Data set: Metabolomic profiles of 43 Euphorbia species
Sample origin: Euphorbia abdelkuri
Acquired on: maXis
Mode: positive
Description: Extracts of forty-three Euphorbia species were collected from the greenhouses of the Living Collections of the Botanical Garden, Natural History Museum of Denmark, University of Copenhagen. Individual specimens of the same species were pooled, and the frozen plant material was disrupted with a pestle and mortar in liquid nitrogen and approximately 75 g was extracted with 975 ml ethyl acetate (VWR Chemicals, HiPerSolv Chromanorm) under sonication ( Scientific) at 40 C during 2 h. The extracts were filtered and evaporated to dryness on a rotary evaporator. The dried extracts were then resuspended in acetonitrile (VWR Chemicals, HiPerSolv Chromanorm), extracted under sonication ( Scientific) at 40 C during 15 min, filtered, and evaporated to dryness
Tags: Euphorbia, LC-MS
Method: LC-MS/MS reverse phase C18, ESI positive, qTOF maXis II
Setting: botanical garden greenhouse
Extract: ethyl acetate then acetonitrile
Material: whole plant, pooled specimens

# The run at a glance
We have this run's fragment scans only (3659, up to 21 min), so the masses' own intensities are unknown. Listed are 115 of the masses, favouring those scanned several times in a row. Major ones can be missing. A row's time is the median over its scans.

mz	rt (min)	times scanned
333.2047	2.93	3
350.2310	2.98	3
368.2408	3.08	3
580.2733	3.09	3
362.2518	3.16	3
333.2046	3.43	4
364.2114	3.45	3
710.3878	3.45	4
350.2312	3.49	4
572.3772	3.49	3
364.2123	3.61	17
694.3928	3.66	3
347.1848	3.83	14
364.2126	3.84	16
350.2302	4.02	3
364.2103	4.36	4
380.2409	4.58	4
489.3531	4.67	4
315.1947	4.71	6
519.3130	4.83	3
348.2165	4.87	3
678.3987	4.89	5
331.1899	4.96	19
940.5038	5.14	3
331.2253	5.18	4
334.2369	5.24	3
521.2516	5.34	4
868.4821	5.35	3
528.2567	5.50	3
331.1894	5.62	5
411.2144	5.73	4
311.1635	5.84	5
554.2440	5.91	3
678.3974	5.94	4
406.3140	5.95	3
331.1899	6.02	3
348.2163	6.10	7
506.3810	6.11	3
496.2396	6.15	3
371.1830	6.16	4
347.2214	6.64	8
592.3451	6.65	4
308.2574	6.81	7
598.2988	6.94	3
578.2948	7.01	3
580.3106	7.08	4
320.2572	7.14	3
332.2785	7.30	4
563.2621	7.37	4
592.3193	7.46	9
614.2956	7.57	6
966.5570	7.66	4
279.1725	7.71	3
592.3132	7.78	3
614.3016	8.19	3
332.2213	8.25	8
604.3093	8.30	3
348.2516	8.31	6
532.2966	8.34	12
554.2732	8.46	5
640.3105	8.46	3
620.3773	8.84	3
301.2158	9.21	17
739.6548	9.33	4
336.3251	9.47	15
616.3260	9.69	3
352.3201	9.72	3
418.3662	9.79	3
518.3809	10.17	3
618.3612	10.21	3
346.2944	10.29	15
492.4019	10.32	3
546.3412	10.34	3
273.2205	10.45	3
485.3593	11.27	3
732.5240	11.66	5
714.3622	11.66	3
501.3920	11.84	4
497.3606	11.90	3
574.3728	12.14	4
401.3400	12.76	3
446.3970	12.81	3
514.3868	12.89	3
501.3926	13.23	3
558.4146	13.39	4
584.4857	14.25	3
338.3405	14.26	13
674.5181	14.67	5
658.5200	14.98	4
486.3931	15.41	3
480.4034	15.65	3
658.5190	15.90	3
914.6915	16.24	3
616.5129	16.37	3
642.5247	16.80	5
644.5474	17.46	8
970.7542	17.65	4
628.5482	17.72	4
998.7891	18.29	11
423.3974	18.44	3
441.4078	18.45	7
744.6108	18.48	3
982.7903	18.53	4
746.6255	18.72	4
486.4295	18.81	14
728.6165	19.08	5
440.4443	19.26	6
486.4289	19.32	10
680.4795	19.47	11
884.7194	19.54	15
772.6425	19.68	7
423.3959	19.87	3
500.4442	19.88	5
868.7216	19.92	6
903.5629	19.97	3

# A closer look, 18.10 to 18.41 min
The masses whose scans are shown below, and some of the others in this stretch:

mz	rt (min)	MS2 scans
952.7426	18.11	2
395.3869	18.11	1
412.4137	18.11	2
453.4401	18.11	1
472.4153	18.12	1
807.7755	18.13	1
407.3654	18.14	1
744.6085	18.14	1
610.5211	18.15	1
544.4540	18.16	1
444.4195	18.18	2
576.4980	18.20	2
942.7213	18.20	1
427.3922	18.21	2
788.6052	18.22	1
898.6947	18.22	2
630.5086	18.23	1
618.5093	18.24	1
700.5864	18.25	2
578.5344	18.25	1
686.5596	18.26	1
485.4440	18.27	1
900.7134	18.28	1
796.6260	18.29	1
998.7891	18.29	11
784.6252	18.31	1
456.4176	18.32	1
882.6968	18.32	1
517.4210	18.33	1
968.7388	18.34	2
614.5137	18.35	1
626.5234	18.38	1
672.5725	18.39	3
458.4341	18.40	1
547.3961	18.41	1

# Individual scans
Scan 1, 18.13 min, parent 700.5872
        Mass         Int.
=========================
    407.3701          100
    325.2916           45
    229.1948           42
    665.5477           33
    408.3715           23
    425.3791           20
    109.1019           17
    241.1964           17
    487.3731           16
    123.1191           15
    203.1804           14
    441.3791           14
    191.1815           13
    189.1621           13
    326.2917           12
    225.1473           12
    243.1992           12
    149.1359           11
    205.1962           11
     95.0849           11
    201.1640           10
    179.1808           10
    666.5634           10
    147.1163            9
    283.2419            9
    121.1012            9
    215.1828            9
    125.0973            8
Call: Ion formula probably C41H82NO5S+.

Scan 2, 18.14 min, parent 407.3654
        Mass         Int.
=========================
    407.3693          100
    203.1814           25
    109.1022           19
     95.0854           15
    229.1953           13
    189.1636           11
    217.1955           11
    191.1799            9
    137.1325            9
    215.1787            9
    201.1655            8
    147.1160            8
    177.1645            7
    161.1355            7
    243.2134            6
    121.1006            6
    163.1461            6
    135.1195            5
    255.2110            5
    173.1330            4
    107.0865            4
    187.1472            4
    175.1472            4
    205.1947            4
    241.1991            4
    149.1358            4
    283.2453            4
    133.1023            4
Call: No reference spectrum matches. Formula: undetermined. By mass alone: 147.1160 C11H15+, 95.0854 C7H11+.

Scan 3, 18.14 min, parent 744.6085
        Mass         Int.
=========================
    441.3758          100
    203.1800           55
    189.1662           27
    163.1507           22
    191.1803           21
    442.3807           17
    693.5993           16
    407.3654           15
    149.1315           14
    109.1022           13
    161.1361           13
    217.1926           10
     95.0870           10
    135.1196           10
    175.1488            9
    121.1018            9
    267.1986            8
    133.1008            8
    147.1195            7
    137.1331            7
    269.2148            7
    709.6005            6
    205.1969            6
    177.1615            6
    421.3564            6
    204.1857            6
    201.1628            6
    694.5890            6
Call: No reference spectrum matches. Formula: undetermined. By mass alone: 133.1008 C10H13+.

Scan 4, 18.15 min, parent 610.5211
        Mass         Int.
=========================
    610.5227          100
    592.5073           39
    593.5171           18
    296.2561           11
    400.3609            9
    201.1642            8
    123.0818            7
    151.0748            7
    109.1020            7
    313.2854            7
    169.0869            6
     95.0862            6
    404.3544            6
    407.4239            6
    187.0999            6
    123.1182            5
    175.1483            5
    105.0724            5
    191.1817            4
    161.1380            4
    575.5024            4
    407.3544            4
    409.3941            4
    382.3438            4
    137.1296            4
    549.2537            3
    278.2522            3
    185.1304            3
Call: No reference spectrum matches. Formula: undetermined. By mass alone: 161.1380 C6H17N4O+, 151.0748 C9H11O2+.

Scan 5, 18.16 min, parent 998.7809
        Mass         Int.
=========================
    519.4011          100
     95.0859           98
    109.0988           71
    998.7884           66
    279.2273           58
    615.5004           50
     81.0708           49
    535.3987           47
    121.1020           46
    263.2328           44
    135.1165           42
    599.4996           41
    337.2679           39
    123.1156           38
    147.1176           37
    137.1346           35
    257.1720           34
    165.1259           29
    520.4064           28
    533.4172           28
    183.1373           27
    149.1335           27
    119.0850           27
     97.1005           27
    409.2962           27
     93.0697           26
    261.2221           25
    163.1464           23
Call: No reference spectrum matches. Formula: undetermined. By mass alone: 163.1464 C12H19+, 135.1165 C10H15+, 123.1156 C9H15+, 119.0850 C9H11+, 97.1005 C7H13+, 93.0697 C7H9+.

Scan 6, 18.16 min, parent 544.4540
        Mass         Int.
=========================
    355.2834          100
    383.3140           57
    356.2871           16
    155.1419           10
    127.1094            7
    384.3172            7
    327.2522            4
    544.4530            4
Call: Likely formula C31H58O6 ([M+NH4]+, ion C31H62NO6+). Class: Glycerolipids.
Peaks: 544.4530 C31H62NO6+ (precursor) | 383.3140 C23H43O4+ loss of C8H19NO2 | 355.2834 C21H39O4+ loss of C10H23NO2 | 327.2522 C19H35O4+ | 155.1419 C10H19O+

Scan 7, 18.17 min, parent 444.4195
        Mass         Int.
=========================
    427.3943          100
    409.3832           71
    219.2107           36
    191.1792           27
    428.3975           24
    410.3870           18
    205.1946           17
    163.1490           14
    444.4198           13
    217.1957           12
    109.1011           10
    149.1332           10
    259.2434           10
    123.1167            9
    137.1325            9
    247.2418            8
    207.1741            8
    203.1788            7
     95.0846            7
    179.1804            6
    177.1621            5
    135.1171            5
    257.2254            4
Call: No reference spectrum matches. Formula: undetermined. Neutral losses: H2O + NH3 to 409.3832. By mass alone: 123.1167 C9H15+, 109.1011 C8H13+, 95.0846 C7H11+.

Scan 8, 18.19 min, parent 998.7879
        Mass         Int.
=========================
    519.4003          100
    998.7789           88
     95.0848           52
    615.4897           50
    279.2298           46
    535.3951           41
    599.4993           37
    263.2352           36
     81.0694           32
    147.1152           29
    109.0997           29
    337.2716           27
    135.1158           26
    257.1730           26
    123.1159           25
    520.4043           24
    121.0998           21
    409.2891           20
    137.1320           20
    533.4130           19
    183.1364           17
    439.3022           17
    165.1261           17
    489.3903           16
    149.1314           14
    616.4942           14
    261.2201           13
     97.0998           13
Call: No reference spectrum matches. Formula: undetermined. By mass alone: 147.1152 C11H15+, 137.1320 C10H17+, 135.1158 C10H15+, 123.1159 C9H15+, 109.0997 C8H13+, 97.0998 C7H13+, 95.0848 C7H11+, 81.0694 C6H9+.

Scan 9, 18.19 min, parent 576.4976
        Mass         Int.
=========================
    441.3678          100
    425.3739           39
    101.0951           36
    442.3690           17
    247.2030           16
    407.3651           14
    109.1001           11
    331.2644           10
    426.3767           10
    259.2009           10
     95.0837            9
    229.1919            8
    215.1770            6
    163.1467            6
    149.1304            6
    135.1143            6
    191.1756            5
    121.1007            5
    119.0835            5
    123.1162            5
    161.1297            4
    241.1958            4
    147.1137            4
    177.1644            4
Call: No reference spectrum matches. Formula: undetermined. By mass alone: 163.1467 C12H19+, 109.1001 C8H13+.

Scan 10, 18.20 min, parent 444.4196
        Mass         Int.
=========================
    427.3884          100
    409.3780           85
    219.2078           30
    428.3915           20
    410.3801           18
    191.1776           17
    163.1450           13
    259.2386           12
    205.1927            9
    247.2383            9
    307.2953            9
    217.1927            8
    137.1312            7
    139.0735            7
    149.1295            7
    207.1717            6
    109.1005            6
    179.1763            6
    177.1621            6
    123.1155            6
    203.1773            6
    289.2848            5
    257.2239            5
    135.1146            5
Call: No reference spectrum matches. Formula: undetermined. By mass alone: 137.1312 C10H17+, 123.1155 C9H15+, 109.1005 C8H13+.

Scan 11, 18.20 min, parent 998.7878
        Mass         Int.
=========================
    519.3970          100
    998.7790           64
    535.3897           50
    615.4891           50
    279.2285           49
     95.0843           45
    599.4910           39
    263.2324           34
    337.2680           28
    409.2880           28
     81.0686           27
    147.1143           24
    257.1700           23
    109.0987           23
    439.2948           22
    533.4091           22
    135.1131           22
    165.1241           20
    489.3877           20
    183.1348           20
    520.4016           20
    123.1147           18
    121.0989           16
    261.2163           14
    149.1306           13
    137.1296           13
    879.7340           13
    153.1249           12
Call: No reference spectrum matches. Formula: undetermined. By mass alone: 95.0843 C7H11+, 81.0686 C6H9+.

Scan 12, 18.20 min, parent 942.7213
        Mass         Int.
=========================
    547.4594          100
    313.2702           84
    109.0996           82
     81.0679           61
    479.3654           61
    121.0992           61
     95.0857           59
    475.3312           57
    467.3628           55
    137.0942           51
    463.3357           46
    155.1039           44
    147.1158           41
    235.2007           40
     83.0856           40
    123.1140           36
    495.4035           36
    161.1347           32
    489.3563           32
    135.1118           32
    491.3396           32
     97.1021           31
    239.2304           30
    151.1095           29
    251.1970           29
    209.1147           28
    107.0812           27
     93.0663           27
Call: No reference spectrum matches. Formula: undetermined. By mass alone: 147.1158 C11H15+, 135.1118 C5H15N2O2+, 107.0812 C3H11N2O2+, 83.0856 C6H11+.

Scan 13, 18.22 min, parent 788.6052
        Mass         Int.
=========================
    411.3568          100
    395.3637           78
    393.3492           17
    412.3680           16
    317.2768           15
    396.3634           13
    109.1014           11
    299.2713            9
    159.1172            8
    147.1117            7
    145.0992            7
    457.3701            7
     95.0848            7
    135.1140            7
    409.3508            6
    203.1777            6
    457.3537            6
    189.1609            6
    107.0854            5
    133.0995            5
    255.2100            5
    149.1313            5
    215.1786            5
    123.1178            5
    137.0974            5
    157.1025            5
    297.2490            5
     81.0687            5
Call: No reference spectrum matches. Formula: undetermined. By mass alone: 147.1117 C6H15N2O2+, 107.0854 C8H11+, 95.0848 C7H11+.

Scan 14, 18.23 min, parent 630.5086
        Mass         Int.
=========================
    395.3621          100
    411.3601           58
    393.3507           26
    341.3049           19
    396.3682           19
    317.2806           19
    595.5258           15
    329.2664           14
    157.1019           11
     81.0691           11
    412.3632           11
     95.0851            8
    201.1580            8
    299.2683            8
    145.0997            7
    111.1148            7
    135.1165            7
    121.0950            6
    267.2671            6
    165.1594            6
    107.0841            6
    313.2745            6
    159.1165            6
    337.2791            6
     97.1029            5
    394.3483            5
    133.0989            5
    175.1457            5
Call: Ion formula probably C39H68NO5+.

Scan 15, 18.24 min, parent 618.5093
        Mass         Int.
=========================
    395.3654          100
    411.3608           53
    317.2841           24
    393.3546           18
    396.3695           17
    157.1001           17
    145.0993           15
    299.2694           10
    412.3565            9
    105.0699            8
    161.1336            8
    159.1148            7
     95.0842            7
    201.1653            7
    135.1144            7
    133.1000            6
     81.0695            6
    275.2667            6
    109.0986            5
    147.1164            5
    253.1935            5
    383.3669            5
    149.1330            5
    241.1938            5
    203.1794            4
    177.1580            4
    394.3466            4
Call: Ion formula probably C38H68NO5+.
Peaks: 412.3565 C28H46NO+ | 411.3608 C29H47O+ | 395.3654 C29H47+ | 253.1935 C19H25+ | 241.1938 C18H25+ | 159.1148 C12H15+ | 157.1001 C12H13+ | 147.1164 C11H15+ | 145.0993 C11H13+ | 133.1000 C10H13+ | 105.0699 C8H9+ | 95.0842 C7H11+ | 81.0695 C6H9+

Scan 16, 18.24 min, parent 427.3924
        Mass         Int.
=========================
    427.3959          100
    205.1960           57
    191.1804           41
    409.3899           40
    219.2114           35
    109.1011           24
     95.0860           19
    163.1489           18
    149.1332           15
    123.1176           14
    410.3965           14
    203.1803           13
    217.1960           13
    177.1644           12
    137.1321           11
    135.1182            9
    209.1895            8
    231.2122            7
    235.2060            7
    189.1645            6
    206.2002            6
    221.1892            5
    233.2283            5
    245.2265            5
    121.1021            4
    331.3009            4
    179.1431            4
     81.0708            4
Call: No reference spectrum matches. Formula: undetermined. By mass alone: 137.1321 C10H17+, 109.1011 C8H13+.

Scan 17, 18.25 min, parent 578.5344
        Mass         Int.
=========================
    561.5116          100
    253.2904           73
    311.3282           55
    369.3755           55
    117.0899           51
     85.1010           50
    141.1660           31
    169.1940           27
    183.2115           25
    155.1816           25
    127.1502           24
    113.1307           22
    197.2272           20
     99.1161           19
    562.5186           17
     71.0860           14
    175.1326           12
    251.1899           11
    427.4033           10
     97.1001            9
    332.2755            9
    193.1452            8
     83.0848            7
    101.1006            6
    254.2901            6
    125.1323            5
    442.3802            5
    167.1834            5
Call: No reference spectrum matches. Formula: undetermined. By mass alone: 169.1940 C12H25+, 99.1161 C7H15+, 97.1001 C7H13+, 85.1010 C6H13+, 83.0848 C6H11+.

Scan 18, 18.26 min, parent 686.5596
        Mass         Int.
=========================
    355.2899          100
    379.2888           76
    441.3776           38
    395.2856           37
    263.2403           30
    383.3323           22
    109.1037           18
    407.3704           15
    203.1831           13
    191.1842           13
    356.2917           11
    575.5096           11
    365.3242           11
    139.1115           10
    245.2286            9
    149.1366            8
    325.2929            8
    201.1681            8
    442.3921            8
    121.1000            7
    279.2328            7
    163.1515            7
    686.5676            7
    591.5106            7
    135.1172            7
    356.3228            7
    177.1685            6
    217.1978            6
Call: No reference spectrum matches. Formula: undetermined. By mass alone: 139.1115 C9H15O+.

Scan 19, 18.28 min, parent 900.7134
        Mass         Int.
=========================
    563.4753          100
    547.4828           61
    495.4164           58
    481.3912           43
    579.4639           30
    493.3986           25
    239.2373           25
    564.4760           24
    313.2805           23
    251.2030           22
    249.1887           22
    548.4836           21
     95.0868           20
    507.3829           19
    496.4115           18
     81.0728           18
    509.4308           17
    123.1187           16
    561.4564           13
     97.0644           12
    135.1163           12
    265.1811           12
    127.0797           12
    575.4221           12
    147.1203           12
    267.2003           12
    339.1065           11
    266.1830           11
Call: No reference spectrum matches. Formula: undetermined. By mass alone: 135.1163 C10H15+, 97.0644 C6H9O+.

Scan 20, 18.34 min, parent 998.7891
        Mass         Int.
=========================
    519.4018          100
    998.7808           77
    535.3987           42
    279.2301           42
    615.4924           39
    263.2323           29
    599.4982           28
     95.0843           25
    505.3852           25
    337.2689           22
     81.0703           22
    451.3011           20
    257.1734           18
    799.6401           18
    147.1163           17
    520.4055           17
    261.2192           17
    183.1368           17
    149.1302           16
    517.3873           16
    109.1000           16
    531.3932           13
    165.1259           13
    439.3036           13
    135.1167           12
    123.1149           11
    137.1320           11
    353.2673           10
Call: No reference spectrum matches. Formula: undetermined. By mass alone: 147.1163 C11H15+, 137.1320 C10H17+, 135.1167 C10H15+, 109.1000 C8H13+, 95.0843 C7H11+.

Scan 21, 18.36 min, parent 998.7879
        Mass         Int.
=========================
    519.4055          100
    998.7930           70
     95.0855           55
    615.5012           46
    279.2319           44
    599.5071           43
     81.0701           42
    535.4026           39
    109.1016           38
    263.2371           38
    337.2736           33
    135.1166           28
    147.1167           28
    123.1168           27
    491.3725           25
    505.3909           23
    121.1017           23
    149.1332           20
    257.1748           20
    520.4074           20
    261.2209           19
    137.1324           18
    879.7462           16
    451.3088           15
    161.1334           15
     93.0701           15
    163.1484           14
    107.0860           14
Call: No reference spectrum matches. Formula: undetermined. By mass alone: 135.1166 C10H15+, 123.1168 C9H15+, 95.0855 C7H11+, 81.0701 C6H9+.

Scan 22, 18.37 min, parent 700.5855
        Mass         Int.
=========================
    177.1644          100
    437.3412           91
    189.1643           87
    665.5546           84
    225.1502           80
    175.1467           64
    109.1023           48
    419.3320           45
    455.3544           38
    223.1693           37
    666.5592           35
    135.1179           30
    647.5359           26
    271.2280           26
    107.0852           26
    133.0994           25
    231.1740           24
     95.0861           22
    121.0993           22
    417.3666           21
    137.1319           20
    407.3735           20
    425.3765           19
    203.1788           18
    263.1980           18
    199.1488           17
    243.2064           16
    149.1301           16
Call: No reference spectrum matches. Formula: undetermined. By mass alone: 137.1319 C10H17+, 107.0852 C8H11+.

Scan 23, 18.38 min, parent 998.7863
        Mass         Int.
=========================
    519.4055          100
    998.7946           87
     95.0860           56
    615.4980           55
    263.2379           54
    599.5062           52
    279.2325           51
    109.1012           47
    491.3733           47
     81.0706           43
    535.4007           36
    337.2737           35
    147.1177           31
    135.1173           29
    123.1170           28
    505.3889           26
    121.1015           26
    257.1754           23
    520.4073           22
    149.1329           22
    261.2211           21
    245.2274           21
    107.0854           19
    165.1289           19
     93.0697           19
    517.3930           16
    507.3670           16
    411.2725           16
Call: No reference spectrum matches. Formula: undetermined. By mass alone: 109.1012 C8H13+, 107.0854 C8H11+, 93.0697 C7H9+.

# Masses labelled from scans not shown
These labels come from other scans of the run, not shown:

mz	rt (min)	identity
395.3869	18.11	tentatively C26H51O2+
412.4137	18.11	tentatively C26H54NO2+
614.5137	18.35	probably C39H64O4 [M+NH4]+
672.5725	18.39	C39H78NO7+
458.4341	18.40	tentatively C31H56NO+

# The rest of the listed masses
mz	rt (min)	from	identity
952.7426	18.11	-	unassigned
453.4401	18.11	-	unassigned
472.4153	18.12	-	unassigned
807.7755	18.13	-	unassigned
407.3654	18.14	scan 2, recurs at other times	unassigned (perhaps background, or a peak's tail)
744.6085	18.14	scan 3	unassigned
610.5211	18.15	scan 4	unassigned
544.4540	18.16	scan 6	probably C31H58O6 [M+NH4]+
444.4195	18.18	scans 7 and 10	unassigned
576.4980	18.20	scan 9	unassigned
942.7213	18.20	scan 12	unassigned
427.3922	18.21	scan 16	unassigned
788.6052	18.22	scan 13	unassigned
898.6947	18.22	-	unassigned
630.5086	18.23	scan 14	tentatively C39H68NO5+
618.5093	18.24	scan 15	tentatively C38H68NO5+
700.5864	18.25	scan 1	tentatively C41H82NO5S+
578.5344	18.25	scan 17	unassigned
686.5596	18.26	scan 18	unassigned
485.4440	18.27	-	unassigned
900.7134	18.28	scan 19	unassigned
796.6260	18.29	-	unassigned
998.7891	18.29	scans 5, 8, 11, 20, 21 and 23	unassigned
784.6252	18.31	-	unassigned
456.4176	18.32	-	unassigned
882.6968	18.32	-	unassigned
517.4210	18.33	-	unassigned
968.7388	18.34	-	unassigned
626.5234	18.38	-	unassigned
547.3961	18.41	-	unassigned